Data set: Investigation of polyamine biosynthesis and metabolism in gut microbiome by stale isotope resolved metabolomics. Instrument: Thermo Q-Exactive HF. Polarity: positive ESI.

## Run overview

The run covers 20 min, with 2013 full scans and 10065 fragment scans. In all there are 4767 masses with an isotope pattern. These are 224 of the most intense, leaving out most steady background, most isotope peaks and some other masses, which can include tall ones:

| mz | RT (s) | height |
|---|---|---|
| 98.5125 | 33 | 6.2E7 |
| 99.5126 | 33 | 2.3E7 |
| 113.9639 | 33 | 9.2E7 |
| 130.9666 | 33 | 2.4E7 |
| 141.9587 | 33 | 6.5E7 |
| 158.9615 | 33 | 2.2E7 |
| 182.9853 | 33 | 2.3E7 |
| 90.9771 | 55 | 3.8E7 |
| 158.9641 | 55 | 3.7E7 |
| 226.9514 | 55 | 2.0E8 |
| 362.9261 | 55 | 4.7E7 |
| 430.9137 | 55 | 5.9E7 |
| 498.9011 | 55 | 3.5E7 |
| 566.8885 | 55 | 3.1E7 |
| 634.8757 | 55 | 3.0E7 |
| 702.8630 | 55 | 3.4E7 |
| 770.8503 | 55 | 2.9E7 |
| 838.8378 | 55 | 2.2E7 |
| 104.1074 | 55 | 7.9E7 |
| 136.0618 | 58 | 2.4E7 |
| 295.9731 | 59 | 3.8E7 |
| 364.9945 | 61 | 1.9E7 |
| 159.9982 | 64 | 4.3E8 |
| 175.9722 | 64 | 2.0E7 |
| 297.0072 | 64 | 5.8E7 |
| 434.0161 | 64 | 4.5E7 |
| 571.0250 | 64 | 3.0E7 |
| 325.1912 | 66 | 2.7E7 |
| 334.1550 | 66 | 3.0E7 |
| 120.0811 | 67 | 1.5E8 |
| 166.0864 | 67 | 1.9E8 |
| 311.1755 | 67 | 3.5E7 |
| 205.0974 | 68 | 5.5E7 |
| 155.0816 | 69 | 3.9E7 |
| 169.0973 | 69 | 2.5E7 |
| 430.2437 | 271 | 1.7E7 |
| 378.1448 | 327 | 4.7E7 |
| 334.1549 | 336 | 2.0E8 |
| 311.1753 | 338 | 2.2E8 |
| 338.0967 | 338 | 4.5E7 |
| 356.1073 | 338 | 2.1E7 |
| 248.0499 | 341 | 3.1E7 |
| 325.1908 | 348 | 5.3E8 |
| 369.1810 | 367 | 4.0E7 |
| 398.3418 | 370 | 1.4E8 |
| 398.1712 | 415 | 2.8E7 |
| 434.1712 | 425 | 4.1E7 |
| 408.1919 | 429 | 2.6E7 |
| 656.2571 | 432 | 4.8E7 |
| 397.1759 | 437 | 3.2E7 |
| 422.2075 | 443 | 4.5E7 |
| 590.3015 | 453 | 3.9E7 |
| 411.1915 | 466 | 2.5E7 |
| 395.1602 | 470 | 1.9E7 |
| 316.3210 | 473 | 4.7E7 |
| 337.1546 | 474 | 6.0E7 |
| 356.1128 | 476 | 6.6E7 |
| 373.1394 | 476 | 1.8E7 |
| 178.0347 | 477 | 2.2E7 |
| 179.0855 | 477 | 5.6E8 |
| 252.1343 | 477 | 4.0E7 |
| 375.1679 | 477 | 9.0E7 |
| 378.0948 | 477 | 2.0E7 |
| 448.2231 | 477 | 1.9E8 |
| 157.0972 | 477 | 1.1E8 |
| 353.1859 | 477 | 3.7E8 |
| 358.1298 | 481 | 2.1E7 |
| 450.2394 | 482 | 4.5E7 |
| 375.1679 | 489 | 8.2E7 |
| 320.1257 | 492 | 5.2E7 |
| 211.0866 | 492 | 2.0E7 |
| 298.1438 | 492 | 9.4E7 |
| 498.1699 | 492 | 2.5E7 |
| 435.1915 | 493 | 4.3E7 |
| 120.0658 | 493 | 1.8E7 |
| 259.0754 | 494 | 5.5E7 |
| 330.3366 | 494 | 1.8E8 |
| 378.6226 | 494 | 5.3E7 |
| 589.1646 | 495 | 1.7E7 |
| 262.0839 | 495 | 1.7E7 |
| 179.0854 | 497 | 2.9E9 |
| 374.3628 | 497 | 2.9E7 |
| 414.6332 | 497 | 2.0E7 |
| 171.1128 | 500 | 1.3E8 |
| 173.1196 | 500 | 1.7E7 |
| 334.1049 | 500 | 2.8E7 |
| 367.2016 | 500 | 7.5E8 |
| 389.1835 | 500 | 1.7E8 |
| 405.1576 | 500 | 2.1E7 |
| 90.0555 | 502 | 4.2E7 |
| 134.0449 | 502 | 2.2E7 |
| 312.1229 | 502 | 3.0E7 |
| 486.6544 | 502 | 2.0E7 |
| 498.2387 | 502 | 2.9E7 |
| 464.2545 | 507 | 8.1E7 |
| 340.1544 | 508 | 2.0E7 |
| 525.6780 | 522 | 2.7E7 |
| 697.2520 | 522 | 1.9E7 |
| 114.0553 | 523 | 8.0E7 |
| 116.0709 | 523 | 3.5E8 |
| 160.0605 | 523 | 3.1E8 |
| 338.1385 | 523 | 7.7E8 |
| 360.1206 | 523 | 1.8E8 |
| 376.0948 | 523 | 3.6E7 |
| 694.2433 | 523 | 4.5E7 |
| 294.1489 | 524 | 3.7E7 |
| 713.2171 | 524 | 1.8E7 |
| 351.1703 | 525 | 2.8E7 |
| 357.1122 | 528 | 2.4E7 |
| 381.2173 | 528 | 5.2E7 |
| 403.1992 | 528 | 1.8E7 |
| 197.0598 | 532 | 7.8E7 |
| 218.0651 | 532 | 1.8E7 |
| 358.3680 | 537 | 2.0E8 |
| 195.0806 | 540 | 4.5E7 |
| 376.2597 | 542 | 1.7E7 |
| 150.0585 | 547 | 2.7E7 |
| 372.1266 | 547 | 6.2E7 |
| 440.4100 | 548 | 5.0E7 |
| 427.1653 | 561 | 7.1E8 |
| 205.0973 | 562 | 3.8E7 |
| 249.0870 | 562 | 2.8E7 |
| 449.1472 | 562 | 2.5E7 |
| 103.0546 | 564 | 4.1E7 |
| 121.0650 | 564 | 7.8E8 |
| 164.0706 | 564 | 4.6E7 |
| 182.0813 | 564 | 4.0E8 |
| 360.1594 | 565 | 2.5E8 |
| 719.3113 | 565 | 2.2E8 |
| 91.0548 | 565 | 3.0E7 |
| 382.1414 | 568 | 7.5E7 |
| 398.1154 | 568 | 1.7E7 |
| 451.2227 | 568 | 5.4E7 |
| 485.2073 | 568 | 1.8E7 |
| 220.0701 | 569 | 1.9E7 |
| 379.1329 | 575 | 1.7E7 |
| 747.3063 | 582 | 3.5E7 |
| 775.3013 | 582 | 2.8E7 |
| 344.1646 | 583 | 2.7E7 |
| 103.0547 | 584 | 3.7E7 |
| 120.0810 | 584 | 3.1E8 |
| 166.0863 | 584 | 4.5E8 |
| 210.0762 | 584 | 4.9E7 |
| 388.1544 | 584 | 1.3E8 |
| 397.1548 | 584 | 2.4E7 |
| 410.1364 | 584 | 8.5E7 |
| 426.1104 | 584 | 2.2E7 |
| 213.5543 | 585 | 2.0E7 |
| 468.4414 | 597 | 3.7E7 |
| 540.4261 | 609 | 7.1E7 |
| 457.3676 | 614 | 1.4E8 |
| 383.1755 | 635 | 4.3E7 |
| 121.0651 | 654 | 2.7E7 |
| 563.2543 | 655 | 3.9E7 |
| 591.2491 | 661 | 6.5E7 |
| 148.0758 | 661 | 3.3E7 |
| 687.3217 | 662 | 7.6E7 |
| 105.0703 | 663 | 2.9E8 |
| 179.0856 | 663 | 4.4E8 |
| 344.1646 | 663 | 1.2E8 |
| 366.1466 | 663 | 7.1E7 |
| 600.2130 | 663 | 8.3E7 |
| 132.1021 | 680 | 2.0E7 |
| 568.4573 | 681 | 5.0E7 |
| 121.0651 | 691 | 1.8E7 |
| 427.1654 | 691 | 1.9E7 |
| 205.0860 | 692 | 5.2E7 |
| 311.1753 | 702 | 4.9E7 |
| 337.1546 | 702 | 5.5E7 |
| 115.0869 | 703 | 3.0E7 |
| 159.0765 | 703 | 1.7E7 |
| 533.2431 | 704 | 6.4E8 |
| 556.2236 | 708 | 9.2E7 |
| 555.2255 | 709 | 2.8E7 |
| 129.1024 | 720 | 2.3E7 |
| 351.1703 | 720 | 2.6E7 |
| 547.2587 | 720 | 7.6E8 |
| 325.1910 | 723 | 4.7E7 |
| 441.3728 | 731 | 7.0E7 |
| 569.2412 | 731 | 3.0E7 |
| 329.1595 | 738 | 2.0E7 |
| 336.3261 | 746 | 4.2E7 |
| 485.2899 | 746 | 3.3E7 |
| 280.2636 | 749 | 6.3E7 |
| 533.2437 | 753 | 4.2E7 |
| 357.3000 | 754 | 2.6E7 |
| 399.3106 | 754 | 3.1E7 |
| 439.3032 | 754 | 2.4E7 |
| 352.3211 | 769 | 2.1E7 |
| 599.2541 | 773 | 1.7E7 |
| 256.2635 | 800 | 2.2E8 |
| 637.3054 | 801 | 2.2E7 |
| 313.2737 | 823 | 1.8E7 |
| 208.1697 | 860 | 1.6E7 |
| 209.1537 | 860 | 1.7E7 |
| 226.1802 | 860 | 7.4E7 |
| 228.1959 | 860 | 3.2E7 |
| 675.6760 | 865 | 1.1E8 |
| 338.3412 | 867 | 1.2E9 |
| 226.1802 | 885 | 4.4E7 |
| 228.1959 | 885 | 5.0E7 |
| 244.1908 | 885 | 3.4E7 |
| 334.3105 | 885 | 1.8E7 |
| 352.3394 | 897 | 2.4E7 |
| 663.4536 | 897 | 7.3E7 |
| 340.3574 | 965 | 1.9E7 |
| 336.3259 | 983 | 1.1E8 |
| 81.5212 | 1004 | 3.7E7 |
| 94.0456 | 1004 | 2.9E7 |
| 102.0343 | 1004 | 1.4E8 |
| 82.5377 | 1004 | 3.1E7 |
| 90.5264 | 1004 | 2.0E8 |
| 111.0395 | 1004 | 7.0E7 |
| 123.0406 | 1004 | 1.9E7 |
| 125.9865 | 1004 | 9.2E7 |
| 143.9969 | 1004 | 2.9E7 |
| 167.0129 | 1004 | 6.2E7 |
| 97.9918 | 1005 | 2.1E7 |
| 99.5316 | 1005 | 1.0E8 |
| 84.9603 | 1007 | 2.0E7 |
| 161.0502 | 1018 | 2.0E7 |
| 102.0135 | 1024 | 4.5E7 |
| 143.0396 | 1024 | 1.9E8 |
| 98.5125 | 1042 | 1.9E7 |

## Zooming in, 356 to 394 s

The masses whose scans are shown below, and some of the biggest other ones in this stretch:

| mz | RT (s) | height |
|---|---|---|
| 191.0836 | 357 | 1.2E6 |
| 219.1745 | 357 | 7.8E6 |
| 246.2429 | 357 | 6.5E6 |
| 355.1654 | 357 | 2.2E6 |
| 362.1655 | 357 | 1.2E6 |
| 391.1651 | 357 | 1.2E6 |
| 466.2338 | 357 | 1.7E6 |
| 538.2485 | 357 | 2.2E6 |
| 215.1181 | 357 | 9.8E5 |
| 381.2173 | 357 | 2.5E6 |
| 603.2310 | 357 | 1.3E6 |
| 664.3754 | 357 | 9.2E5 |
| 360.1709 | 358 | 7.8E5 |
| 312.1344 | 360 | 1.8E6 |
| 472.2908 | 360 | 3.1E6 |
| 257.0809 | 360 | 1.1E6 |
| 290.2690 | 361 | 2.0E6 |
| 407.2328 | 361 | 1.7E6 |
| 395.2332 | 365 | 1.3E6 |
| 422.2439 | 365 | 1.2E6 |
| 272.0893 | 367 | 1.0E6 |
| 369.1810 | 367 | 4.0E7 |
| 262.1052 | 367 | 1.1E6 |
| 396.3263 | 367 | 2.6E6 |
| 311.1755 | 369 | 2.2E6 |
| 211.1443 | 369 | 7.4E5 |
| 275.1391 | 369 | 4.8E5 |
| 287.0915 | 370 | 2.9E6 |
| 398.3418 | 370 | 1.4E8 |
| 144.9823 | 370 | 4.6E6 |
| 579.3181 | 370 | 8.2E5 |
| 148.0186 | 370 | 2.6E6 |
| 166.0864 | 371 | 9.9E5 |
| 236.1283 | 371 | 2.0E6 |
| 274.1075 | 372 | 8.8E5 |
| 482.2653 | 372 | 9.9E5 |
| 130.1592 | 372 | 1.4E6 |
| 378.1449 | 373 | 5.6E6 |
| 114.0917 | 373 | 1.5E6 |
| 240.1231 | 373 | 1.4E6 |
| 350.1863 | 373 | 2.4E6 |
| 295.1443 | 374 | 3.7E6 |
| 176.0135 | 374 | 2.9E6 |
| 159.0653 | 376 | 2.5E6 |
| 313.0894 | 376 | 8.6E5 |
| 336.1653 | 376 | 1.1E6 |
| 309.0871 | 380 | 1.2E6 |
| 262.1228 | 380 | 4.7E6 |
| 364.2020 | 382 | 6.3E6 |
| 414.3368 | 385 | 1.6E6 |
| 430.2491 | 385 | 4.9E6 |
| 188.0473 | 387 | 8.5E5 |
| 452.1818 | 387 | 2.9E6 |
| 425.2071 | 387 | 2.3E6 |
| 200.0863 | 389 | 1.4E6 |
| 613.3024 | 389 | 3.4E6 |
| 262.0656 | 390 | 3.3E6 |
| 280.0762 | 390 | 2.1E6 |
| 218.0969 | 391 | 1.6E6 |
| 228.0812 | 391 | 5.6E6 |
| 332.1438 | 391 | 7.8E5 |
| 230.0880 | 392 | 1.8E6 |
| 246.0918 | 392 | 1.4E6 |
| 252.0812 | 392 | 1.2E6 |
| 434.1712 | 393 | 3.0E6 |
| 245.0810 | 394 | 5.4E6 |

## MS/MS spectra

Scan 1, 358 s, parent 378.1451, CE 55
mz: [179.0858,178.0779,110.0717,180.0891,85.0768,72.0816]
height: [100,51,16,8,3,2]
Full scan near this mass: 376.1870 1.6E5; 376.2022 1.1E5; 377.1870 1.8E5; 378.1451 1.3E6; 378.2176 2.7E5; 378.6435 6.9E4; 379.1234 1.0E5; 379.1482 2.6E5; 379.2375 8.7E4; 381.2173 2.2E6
C21H20N3O4+; most likely C21H19N3O4 as [M+H]+. No structure assigned. Confidence 0.95.
Possible structures for C21H19N3O4 [M+H]+ (probability):
  O=C(NC(Cc1cnc[nH]1)C(=O)O)OCC1c2ccccc2-c2ccccc21 55%
  NC(Cc1cnc[nH]1)(C(=O)O)C(=O)OCC1c2ccccc2-c2ccccc21 4%
  O=C(NC(Cc1ccn[nH]1)C(=O)O)OCC1c2ccccc2-c2ccccc21 4%
  O=C(NC(Cn1cccn1)C(=O)O)OCC1c2ccccc2-c2ccccc21 3%
  not listed 34%
Assigned peaks:
  m/z 179.0858 C14H11+
  m/z 178.0779 C14H10+•
  m/z 110.0717 C5H8N3+

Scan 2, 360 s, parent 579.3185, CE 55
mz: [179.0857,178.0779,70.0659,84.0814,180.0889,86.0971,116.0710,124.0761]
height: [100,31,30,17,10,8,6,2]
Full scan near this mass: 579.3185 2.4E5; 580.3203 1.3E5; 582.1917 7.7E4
Composition C32H43N4O6+; not identified further. Confidence 0.93.
Assigned peaks:
  m/z 179.0857 C14H11+
  m/z 178.0779 C14H10+•
  m/z 116.0710 C5H10NO2+
  m/z 86.0971 C5H12N+
  m/z 84.0814 C5H10N+
  m/z 70.0659 C4H8N+

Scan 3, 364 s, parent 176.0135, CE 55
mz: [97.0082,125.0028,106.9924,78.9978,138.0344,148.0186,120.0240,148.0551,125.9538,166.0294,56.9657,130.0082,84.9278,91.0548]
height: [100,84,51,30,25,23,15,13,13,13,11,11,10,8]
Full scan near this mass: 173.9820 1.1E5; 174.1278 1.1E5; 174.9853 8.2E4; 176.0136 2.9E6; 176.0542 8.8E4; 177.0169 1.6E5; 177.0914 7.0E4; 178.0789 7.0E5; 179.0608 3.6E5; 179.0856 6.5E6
Precursor loses CO to 148.0186, CH2O2 to 130.0082. Formula: undetermined. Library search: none.

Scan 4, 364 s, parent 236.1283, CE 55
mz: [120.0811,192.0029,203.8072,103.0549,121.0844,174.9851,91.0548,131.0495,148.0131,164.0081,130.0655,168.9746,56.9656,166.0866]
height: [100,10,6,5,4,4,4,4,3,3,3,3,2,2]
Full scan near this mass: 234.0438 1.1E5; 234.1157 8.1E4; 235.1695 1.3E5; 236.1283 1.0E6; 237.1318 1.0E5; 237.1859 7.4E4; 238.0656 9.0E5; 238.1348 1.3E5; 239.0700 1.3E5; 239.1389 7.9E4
Tentatively Phe-C4:0, CCCC(=O)NC(Cc1ccccc1)C(=O)O (C13H17NO3, [M+H]+). Confidence 0.55. Likely class: Carboxylic acids and derivatives.
Possible structures for C13H17NO3 [M+H]+ (probability):
  Phe-C4:0, CCCC(=O)NC(Cc1ccccc1)C(=O)O 55%
  2-(2-methylpropanoylamino)-3-phenylpropanoic acid, CC(C)C(=O)NC(Cc1ccccc1)C(=O)O 6%
  not listed 39%
Assigned peaks:
  m/z 120.0811 C8H10N+
  m/z 103.0549 C8H7+

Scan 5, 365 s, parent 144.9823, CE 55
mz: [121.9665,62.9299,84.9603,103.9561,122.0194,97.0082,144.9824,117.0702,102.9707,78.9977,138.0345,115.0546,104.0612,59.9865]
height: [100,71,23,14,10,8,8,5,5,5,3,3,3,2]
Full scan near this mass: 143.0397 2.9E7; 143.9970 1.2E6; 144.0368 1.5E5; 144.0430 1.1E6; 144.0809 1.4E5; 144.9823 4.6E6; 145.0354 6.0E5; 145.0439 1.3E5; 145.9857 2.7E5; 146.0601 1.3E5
Reads as inorganic or metal-containing ion. Confidence 0.80.

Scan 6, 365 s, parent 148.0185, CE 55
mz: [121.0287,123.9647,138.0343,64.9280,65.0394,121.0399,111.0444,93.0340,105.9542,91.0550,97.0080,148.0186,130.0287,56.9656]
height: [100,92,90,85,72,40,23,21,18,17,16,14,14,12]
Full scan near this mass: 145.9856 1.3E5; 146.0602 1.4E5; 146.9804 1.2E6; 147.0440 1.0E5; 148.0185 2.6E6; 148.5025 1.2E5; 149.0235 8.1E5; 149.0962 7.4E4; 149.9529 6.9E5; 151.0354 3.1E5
Formula: undetermined. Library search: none.

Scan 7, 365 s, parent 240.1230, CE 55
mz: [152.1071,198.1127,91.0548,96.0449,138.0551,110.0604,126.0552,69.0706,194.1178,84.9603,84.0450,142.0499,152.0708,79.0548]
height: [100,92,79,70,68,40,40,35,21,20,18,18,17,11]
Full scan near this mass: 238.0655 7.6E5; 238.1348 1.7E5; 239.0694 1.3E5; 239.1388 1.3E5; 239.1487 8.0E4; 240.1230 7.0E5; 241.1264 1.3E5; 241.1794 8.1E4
C12H18NO4+; most likely C12H17NO4 as [M+H]+. No structure assigned. Confidence 0.97.
Assigned peaks:
  m/z 198.1127 C10H16NO3+ (loss of C2H2O)
  m/z 194.1178 C11H16NO2+ (loss of CH2O2)
  m/z 152.1071 C9H14NO+ (loss of C3H4O3)
  m/z 152.0708 C8H10NO2+ (loss of C4H8O2)
  m/z 142.0499 C6H8NO3+ (loss of C6H10O)
  m/z 138.0551 C7H8NO2+
  m/z 126.0552 C6H8NO2+
  m/z 110.0604 C6H8NO+
  m/z 96.0449 C5H6NO+
  m/z 91.0548 C7H7+
  m/z 84.0450 C4H6NO+
  m/z 79.0548 C6H7+
  m/z 69.0706 C5H9+

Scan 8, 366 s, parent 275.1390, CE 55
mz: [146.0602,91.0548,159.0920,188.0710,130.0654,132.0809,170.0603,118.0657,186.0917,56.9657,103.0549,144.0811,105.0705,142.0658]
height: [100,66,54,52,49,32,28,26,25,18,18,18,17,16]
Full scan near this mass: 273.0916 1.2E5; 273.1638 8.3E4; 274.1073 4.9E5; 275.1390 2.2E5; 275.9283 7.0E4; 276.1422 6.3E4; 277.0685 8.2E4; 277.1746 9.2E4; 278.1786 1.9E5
Formula candidates: C15H19N2O3+ 0.79. The first would be C15H18N2O3 as [M+H]+. Under C15H19N2O3+: fragments: 188.0710 C11H10NO2+, 186.0917 C12H12NO+, 170.0603 C11H8NO+, 159.0920 C10H11N2+, 146.0602 C9H8NO+, 144.0811 C10H10N+, 142.0658 C10H8N+, 132.0809 C9H10N+, 130.0654 C9H8N+, 118.0657 C8H8N+, 105.0705 C8H9+, 103.0549 C8H7+, 91.0548 C7H7+. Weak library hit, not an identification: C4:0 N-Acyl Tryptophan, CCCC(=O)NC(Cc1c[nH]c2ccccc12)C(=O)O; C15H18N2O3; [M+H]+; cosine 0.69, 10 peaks.

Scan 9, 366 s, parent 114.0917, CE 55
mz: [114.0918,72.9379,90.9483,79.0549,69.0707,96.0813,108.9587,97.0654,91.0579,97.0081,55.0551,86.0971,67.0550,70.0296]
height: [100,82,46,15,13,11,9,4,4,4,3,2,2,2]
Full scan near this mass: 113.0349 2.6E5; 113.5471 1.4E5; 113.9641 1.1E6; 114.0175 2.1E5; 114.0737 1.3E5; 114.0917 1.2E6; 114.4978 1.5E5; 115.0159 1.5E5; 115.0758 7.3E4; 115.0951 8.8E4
Best ion formula, uncertain: C6H12NO+. May be an in-source fragment. The spectrum may be mixed.

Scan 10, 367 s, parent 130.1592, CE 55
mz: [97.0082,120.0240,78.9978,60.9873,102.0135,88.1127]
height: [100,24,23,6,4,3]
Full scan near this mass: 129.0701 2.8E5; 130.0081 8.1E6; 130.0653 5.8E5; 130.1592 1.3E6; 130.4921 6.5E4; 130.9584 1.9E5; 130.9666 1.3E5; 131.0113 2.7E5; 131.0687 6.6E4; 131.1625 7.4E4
Best ion formula, uncertain: C8H20N+. Some main peaks are unassigned, so the spectrum may be mixed. The spectrum may be mixed.

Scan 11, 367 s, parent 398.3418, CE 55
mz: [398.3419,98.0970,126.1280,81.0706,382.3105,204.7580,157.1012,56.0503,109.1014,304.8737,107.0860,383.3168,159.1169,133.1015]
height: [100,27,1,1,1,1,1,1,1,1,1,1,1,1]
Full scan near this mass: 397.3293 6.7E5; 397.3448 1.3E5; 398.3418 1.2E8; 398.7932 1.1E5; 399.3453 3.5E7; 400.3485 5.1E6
[M+H]+ of C27H43NO; a weak lead is Solanidine, CC1CCC2C(C)C3C(CC4C5CC=C6CC(O)CCC6(C)C5CCC43C)N2C1 or something close to it. Confidence 0.66.
Possible structures for C27H43NO [M+H]+ (probability):
  Solanidine, CC1CCC2C(C)C3C(CC4C5CC=C6CC(O)CCC6(C)C5CCC43C)N2C1 48%
  CC1CCC2C(C)C3(C)C4CCC5C(CC=C6CC(O)CCC65C)C4CC3N2C1 7%
  CC1CCC2C(C)C3CCC4C5CC=C6CC(O)CCC6(C)C5CCC34CN2C1 6%
  Veralinine, CC1CCC(C(C)C2(C)CCC3C2=CCC2C3CC=C3CC(O)CCC32C)NC1 5%
  CC1CCC2C(C)C3CCC4C(CC5C4CC=C4CC(O)CCC45C)C3CN2C1 4%
  not listed 30%
Assigned peaks:
  m/z 398.3419 precursor
  m/z 126.1280 C8H16N+
  m/z 98.0970 C6H12N+
  m/z 81.0706 C6H9+

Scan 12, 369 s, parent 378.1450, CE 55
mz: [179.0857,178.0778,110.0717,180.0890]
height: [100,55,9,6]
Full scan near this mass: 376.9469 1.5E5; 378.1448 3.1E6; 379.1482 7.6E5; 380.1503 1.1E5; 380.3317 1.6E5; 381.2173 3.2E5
C21H20N3O4+; most likely C21H19N3O4 as [M+H]+. No structure assigned. Confidence 0.96.
Possible structures for C21H19N3O4 [M+H]+ (probability):
  O=C(NC(Cc1cnc[nH]1)C(=O)O)OCC1c2ccccc2-c2ccccc21 55%
  NC(Cc1cnc[nH]1)(C(=O)O)C(=O)OCC1c2ccccc2-c2ccccc21 4%
  O=C(NC(Cc1ccn[nH]1)C(=O)O)OCC1c2ccccc2-c2ccccc21 4%
  O=C(NC(Cn1cccn1)C(=O)O)OCC1c2ccccc2-c2ccccc21 3%
  not listed 34%
Assigned peaks:
  m/z 179.0857 C14H11+
  m/z 178.0778 C14H10+•
  m/z 110.0717 C5H8N3+

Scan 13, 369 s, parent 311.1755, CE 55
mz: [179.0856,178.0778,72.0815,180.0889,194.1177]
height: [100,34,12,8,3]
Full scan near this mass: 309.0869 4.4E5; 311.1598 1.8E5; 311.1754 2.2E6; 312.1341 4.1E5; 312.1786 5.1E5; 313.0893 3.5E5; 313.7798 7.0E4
[M+H]+ of C19H22N2O2; a weak lead is NCCCCNC(=O)OCC1c2ccccc2-c2ccccc21 or something close to it. Confidence 0.52.
Possible structures for C19H22N2O2 [M+H]+ (probability):
  NCCCCNC(=O)OCC1c2ccccc2-c2ccccc21 46%
  not listed 54%
Assigned peaks:
  m/z 179.0856 C14H11+
  m/z 178.0778 C14H10+•
  m/z 72.0815 C4H10N+

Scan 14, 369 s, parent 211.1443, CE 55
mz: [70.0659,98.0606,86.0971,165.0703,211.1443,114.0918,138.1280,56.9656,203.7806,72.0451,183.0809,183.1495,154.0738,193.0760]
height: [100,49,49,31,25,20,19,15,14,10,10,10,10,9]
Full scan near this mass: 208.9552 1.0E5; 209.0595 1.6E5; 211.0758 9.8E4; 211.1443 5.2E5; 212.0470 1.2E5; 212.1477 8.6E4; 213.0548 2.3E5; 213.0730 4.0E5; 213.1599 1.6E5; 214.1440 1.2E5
[M+H]+ of C11H18N2O2. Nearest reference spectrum Cyclo(proline-leucine), CC(C)CC1NC(=O)C2CCCN2C1=O; the fit is partial, so an isomer is as likely.
Assigned peaks:
  m/z 211.1443 precursor
  m/z 183.1495 C10H19N2O+ (loss of CO)
  m/z 138.1280 C9H16N+ (loss of C2H3NO2)
  m/z 114.0918 C6H12NO+ (loss of C5H7NO)
  m/z 98.0606 C5H8NO+
  m/z 86.0971 C5H12N+
  m/z 72.0451 C3H6NO+
  m/z 70.0659 C4H8N+

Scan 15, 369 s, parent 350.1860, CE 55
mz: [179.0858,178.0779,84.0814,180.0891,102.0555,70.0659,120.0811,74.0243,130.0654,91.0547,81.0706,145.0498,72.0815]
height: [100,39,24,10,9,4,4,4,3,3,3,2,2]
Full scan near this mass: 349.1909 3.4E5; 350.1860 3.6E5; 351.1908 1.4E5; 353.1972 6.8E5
By mass alone: 102.0555 C4H8NO2+, 84.0814 C5H10N+. Formula candidates: C21H24N3O2+ 0.33. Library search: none.

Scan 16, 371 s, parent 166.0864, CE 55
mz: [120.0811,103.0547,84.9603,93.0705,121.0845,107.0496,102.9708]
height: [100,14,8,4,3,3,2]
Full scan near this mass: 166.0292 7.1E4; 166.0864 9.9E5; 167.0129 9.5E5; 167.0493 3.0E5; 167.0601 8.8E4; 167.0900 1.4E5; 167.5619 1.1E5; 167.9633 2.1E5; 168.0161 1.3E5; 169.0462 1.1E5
Phenylalanine, C9H11NO2, [M+H]+, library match (level 2). SMILES NC(Cc1ccccc1)C(=O)O Isomers are not excluded.
Assigned peaks:
  m/z 120.0811 C8H10N+ (loss of CH2O2)
  m/z 107.0496 C7H7O+ (loss of C2H5NO)
  m/z 103.0547 C8H7+ (loss of CH5NO2)
  m/z 93.0705 C7H9+ (loss of C2H3NO2)

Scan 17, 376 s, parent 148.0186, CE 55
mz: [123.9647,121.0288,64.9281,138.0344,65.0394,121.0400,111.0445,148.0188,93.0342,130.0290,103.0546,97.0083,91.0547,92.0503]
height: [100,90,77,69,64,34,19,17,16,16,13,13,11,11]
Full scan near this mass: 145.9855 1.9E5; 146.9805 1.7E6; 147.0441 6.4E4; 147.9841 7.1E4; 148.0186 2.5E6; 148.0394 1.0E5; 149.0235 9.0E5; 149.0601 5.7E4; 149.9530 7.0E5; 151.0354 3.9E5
Formula: undetermined. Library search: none.

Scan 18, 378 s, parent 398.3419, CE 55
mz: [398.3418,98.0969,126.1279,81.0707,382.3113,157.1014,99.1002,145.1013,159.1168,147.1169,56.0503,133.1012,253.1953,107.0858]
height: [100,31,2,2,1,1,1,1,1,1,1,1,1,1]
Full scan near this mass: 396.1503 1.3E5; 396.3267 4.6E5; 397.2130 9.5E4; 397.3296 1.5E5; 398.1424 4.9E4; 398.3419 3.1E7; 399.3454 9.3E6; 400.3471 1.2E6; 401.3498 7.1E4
[M+H]+ of C27H43NO; a weak lead is Solanidine, CC1CCC2C(C)C3C(CC4C5CC=C6CC(O)CCC6(C)C5CCC43C)N2C1 or something close to it. Confidence 0.66.
Possible structures for C27H43NO [M+H]+ (probability):
  Solanidine, CC1CCC2C(C)C3C(CC4C5CC=C6CC(O)CCC6(C)C5CCC43C)N2C1 49%
  CC1CCC2C(C)C3(C)C4CCC5C(CC=C6CC(O)CCC65C)C4CC3N2C1 7%
  CC1CCC2C(C)C3CCC4C5CC=C6CC(O)CCC6(C)C5CCC34CN2C1 6%
  Veralinine, CC1CCC(C(C)C2(C)CCC3C2=CCC2C3CC=C3CC(O)CCC32C)NC1 5%
  CC1CCC2C(C)C3CCC4C(CC5C4CC=C4CC(O)CCC45C)C3CN2C1 4%
  not listed 29%
Assigned peaks:
  m/z 398.3418 precursor
  m/z 382.3113 C26H40NO+ (loss of CH4)
  m/z 126.1279 C8H16N+
  m/z 98.0969 C6H12N+
  m/z 81.0707 C6H9+

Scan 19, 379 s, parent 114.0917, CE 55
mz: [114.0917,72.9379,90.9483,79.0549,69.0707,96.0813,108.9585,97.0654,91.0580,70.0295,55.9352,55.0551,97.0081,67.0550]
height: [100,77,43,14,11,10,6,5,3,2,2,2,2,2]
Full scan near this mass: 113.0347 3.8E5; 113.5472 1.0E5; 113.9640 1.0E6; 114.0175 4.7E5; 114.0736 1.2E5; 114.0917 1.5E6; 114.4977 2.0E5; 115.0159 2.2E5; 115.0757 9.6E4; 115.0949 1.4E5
Composition C6H12NO+; not identified further. May be an in-source fragment. The spectrum may be mixed.

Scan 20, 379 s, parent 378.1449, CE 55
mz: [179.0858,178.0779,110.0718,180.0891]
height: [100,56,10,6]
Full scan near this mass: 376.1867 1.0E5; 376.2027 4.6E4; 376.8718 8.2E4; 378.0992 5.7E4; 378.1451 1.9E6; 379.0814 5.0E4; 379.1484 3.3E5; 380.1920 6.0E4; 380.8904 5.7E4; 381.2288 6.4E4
C21H20N3O4+; most likely C21H19N3O4 as [M+H]+. No structure assigned. Confidence 0.96.
Possible structures for C21H19N3O4 [M+H]+ (probability):
  O=C(NC(Cc1cnc[nH]1)C(=O)O)OCC1c2ccccc2-c2ccccc21 55%
  NC(Cc1cnc[nH]1)(C(=O)O)C(=O)OCC1c2ccccc2-c2ccccc21 4%
  O=C(NC(Cc1ccn[nH]1)C(=O)O)OCC1c2ccccc2-c2ccccc21 4%
  O=C(NC(Cn1cccn1)C(=O)O)OCC1c2ccccc2-c2ccccc21 3%
  not listed 34%
Assigned peaks:
  m/z 179.0858 C14H11+
  m/z 178.0779 C14H10+•
  m/z 110.0718 C5H8N3+

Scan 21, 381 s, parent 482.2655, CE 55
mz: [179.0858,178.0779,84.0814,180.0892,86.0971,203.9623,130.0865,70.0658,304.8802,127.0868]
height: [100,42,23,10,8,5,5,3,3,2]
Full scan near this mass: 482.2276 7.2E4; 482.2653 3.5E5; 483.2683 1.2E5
Best ion formula, uncertain: C27H36N3O5+. Confidence 0.85.
Assigned peaks:
  m/z 179.0858 C14H11+
  m/z 178.0779 C14H10+•
  m/z 130.0865 C6H12NO2+
  m/z 86.0971 C5H12N+
  m/z 84.0814 C5H10N+

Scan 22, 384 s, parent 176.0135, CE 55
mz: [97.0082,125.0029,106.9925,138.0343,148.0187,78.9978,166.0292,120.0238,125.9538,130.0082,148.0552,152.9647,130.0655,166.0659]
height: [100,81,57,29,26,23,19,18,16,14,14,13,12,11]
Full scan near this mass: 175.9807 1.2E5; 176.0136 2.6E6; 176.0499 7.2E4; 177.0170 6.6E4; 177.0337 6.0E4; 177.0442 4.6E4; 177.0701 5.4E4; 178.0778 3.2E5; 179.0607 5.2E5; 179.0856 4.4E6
Precursor loses CO to 148.0187, CH2O2 to 130.0082. Formula: undetermined. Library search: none.

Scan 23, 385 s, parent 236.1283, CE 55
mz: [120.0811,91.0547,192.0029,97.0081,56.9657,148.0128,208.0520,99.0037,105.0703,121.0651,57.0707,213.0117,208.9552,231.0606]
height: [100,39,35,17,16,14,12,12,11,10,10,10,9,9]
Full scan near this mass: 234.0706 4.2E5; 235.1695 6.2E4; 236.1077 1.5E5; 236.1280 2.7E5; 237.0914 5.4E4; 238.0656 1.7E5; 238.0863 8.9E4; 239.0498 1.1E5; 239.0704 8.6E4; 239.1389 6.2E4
Best ion formula, uncertain: C13H18NO3+. Confidence 0.90.
Assigned peaks:
  m/z 121.0651 C8H9O+
  m/z 120.0811 C8H10N+
  m/z 105.0703 C8H9+
  m/z 91.0547 C7H7+
  m/z 57.0707 C4H9+

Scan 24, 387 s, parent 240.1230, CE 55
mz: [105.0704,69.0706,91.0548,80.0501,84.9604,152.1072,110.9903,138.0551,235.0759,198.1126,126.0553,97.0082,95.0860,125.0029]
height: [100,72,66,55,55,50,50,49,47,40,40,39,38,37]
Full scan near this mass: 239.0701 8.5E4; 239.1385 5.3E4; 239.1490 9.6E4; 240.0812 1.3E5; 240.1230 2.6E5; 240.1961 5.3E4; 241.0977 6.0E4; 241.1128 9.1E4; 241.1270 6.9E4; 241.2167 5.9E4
C12H18NO4+; most likely C12H17NO4 as [M+H]+. No structure assigned. Confidence 0.76.
Assigned peaks:
  m/z 198.1126 C10H16NO3+ (loss of C2H2O)
  m/z 152.1072 C9H14NO+ (loss of C3H4O3)
  m/z 138.0551 C7H8NO2+
  m/z 126.0553 C6H8NO2+
  m/z 105.0704 C8H9+
  m/z 95.0860 C7H11+
  m/z 91.0548 C7H7+
  m/z 80.0501 C5H6N+
  m/z 69.0706 C5H9+

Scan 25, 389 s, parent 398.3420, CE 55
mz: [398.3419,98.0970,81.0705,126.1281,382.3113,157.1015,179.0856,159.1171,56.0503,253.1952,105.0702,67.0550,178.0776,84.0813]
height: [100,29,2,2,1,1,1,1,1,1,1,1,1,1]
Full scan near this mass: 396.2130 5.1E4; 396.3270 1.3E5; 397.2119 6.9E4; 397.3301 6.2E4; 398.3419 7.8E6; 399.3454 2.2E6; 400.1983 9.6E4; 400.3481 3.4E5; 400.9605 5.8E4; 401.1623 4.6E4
[M+H]+ of C27H43NO; a weak lead is Solanidine, CC1CCC2C(C)C3C(CC4C5CC=C6CC(O)CCC6(C)C5CCC43C)N2C1 or something close to it. Confidence 0.66. Likely class: Steroids and steroid derivatives.
Possible structures for C27H43NO [M+H]+ (probability):
  Solanidine, CC1CCC2C(C)C3C(CC4C5CC=C6CC(O)CCC6(C)C5CCC43C)N2C1 48%
  CC1CCC2C(C)C3(C)C4CCC5C(CC=C6CC(O)CCC65C)C4CC3N2C1 7%
  CC1CCC2C(C)C3CCC4C5CC=C6CC(O)CCC6(C)C5CCC34CN2C1 6%
  Veralinine, CC1CCC(C(C)C2(C)CCC3C2=CCC2C3CC=C3CC(O)CCC32C)NC1 5%
  CC1CCC2C(C)C3CCC4C(CC5C4CC=C4CC(O)CCC45C)C3CN2C1 4%
  not listed 30%
Assigned peaks:
  m/z 398.3419 precursor
  m/z 382.3113 C26H40NO+ (loss of CH4)
  m/z 157.1015 C12H13+
  m/z 126.1281 C8H16N+
  m/z 98.0970 C6H12N+
  m/z 81.0705 C6H9+

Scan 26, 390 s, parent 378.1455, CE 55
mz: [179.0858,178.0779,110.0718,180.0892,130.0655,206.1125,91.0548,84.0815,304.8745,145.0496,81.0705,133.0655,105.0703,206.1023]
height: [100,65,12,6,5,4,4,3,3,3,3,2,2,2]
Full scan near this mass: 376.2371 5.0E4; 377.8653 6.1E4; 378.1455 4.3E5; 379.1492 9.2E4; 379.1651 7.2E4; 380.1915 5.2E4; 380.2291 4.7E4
C21H20N3O4+; most likely C21H19N3O4 as [M+H]+. No structure assigned. Confidence 0.93.
Possible structures for C21H19N3O4 [M+H]+ (probability):
  O=C(NC(Cc1cnc[nH]1)C(=O)O)OCC1c2ccccc2-c2ccccc21 54%
  NC(Cc1cnc[nH]1)(C(=O)O)C(=O)OCC1c2ccccc2-c2ccccc21 4%
  O=C(NC(Cc1ccn[nH]1)C(=O)O)OCC1c2ccccc2-c2ccccc21 4%
  O=C(NC(Cn1cccn1)C(=O)O)OCC1c2ccccc2-c2ccccc21 3%
  not listed 35%
Assigned peaks:
  m/z 179.0858 C14H11+
  m/z 178.0779 C14H10+•
  m/z 130.0655 C9H8N+
  m/z 110.0718 C5H8N3+

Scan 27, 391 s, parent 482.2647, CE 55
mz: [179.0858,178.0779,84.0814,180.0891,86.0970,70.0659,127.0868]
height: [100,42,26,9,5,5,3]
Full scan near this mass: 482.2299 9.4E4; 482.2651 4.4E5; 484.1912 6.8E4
Best ion formula, uncertain: C27H36N3O5+. Confidence 0.85.
Assigned peaks:
  m/z 179.0858 C14H11+
  m/z 178.0779 C14H10+•
  m/z 86.0970 C5H12N+
  m/z 84.0814 C5H10N+
  m/z 70.0659 C4H8N+

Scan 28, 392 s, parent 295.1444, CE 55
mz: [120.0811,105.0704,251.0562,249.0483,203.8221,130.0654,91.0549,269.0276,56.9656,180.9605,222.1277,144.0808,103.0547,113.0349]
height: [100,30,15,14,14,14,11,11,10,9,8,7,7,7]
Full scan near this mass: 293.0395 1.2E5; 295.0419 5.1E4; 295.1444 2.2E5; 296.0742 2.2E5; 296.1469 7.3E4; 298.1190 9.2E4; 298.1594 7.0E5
Best ion formula, uncertain: C18H19N2O2+. Confidence 0.82.
Assigned peaks:
  m/z 222.1277 C16H16N+ (loss of C2H3NO2)
  m/z 144.0808 C10H10N+
  m/z 130.0654 C9H8N+
  m/z 120.0811 C8H10N+
  m/z 113.0349 C4H5N2O2+
  m/z 105.0704 C8H9+
  m/z 103.0547 C8H7+
  m/z 91.0549 C7H7+

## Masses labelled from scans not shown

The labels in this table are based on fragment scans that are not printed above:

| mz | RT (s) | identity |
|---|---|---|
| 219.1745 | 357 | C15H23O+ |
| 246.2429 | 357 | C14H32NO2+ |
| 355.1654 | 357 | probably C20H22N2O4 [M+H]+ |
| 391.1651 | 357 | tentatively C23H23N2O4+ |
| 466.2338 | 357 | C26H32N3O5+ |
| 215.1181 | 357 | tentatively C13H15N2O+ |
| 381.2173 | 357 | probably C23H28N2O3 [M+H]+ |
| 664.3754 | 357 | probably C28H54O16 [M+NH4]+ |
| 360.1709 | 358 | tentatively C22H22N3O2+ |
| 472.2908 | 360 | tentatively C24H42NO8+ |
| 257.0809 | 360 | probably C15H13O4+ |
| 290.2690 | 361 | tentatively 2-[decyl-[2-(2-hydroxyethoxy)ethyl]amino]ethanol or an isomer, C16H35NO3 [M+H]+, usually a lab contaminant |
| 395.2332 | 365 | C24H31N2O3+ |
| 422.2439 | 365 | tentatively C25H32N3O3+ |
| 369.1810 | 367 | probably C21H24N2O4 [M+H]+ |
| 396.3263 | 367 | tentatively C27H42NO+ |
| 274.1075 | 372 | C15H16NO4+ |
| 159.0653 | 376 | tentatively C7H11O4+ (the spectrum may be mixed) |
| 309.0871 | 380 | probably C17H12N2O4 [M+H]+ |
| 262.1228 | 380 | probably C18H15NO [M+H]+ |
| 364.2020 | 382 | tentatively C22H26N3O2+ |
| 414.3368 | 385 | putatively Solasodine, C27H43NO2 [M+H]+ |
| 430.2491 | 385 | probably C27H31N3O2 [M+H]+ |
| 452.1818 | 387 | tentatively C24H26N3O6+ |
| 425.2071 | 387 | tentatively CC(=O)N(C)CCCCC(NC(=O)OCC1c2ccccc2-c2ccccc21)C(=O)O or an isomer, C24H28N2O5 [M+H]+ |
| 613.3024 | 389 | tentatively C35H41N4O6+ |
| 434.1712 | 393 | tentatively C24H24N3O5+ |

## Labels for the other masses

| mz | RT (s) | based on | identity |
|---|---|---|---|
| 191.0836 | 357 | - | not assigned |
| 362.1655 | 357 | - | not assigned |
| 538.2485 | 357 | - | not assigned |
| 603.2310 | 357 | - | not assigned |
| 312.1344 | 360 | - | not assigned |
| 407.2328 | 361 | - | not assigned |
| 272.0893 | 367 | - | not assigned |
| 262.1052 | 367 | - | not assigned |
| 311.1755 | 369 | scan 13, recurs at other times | tentatively NCCCCNC(=O)OCC1c2ccccc2-c2ccccc21 or an isomer, C19H22N2O2 [M+H]+ (perhaps background, or a peak's tail) |
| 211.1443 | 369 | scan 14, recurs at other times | tentatively Cyclo(proline-leucine) or an isomer, C11H18N2O2 [M+H]+ (perhaps background, or a peak's tail) |
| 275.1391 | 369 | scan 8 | not assigned |
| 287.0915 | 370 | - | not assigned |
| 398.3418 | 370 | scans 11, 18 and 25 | tentatively Solanidine or an isomer, C27H43NO [M+H]+ |
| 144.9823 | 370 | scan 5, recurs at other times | probably an inorganic or metal-containing ion (perhaps background, or a peak's tail) |
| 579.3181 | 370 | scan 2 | C32H43N4O6+ |
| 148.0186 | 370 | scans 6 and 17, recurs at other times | not assigned (perhaps background, or a peak's tail) |
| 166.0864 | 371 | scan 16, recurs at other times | putatively Phenylalanine, C9H11NO2 [M+H]+ (perhaps background, or a peak's tail) |
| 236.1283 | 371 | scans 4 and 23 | tentatively Phe-C4:0, C13H17NO3 [M+H]+ |
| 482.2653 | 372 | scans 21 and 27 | tentatively C27H36N3O5+ |
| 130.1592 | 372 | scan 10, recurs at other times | tentatively C8H20N+ (the spectrum may be mixed) (perhaps background, or a peak's tail) |
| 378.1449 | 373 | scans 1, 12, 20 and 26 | probably C21H19N3O4 [M+H]+ |
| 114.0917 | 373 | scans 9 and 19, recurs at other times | tentatively C6H12NO+ (the spectrum may be mixed) (perhaps background, or a peak's tail) |
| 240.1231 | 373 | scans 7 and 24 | probably C12H17NO4 [M+H]+ |
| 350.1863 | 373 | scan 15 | not assigned |
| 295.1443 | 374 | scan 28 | tentatively C18H19N2O2+ |
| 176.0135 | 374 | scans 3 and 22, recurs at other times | not assigned (perhaps background, or a peak's tail) |
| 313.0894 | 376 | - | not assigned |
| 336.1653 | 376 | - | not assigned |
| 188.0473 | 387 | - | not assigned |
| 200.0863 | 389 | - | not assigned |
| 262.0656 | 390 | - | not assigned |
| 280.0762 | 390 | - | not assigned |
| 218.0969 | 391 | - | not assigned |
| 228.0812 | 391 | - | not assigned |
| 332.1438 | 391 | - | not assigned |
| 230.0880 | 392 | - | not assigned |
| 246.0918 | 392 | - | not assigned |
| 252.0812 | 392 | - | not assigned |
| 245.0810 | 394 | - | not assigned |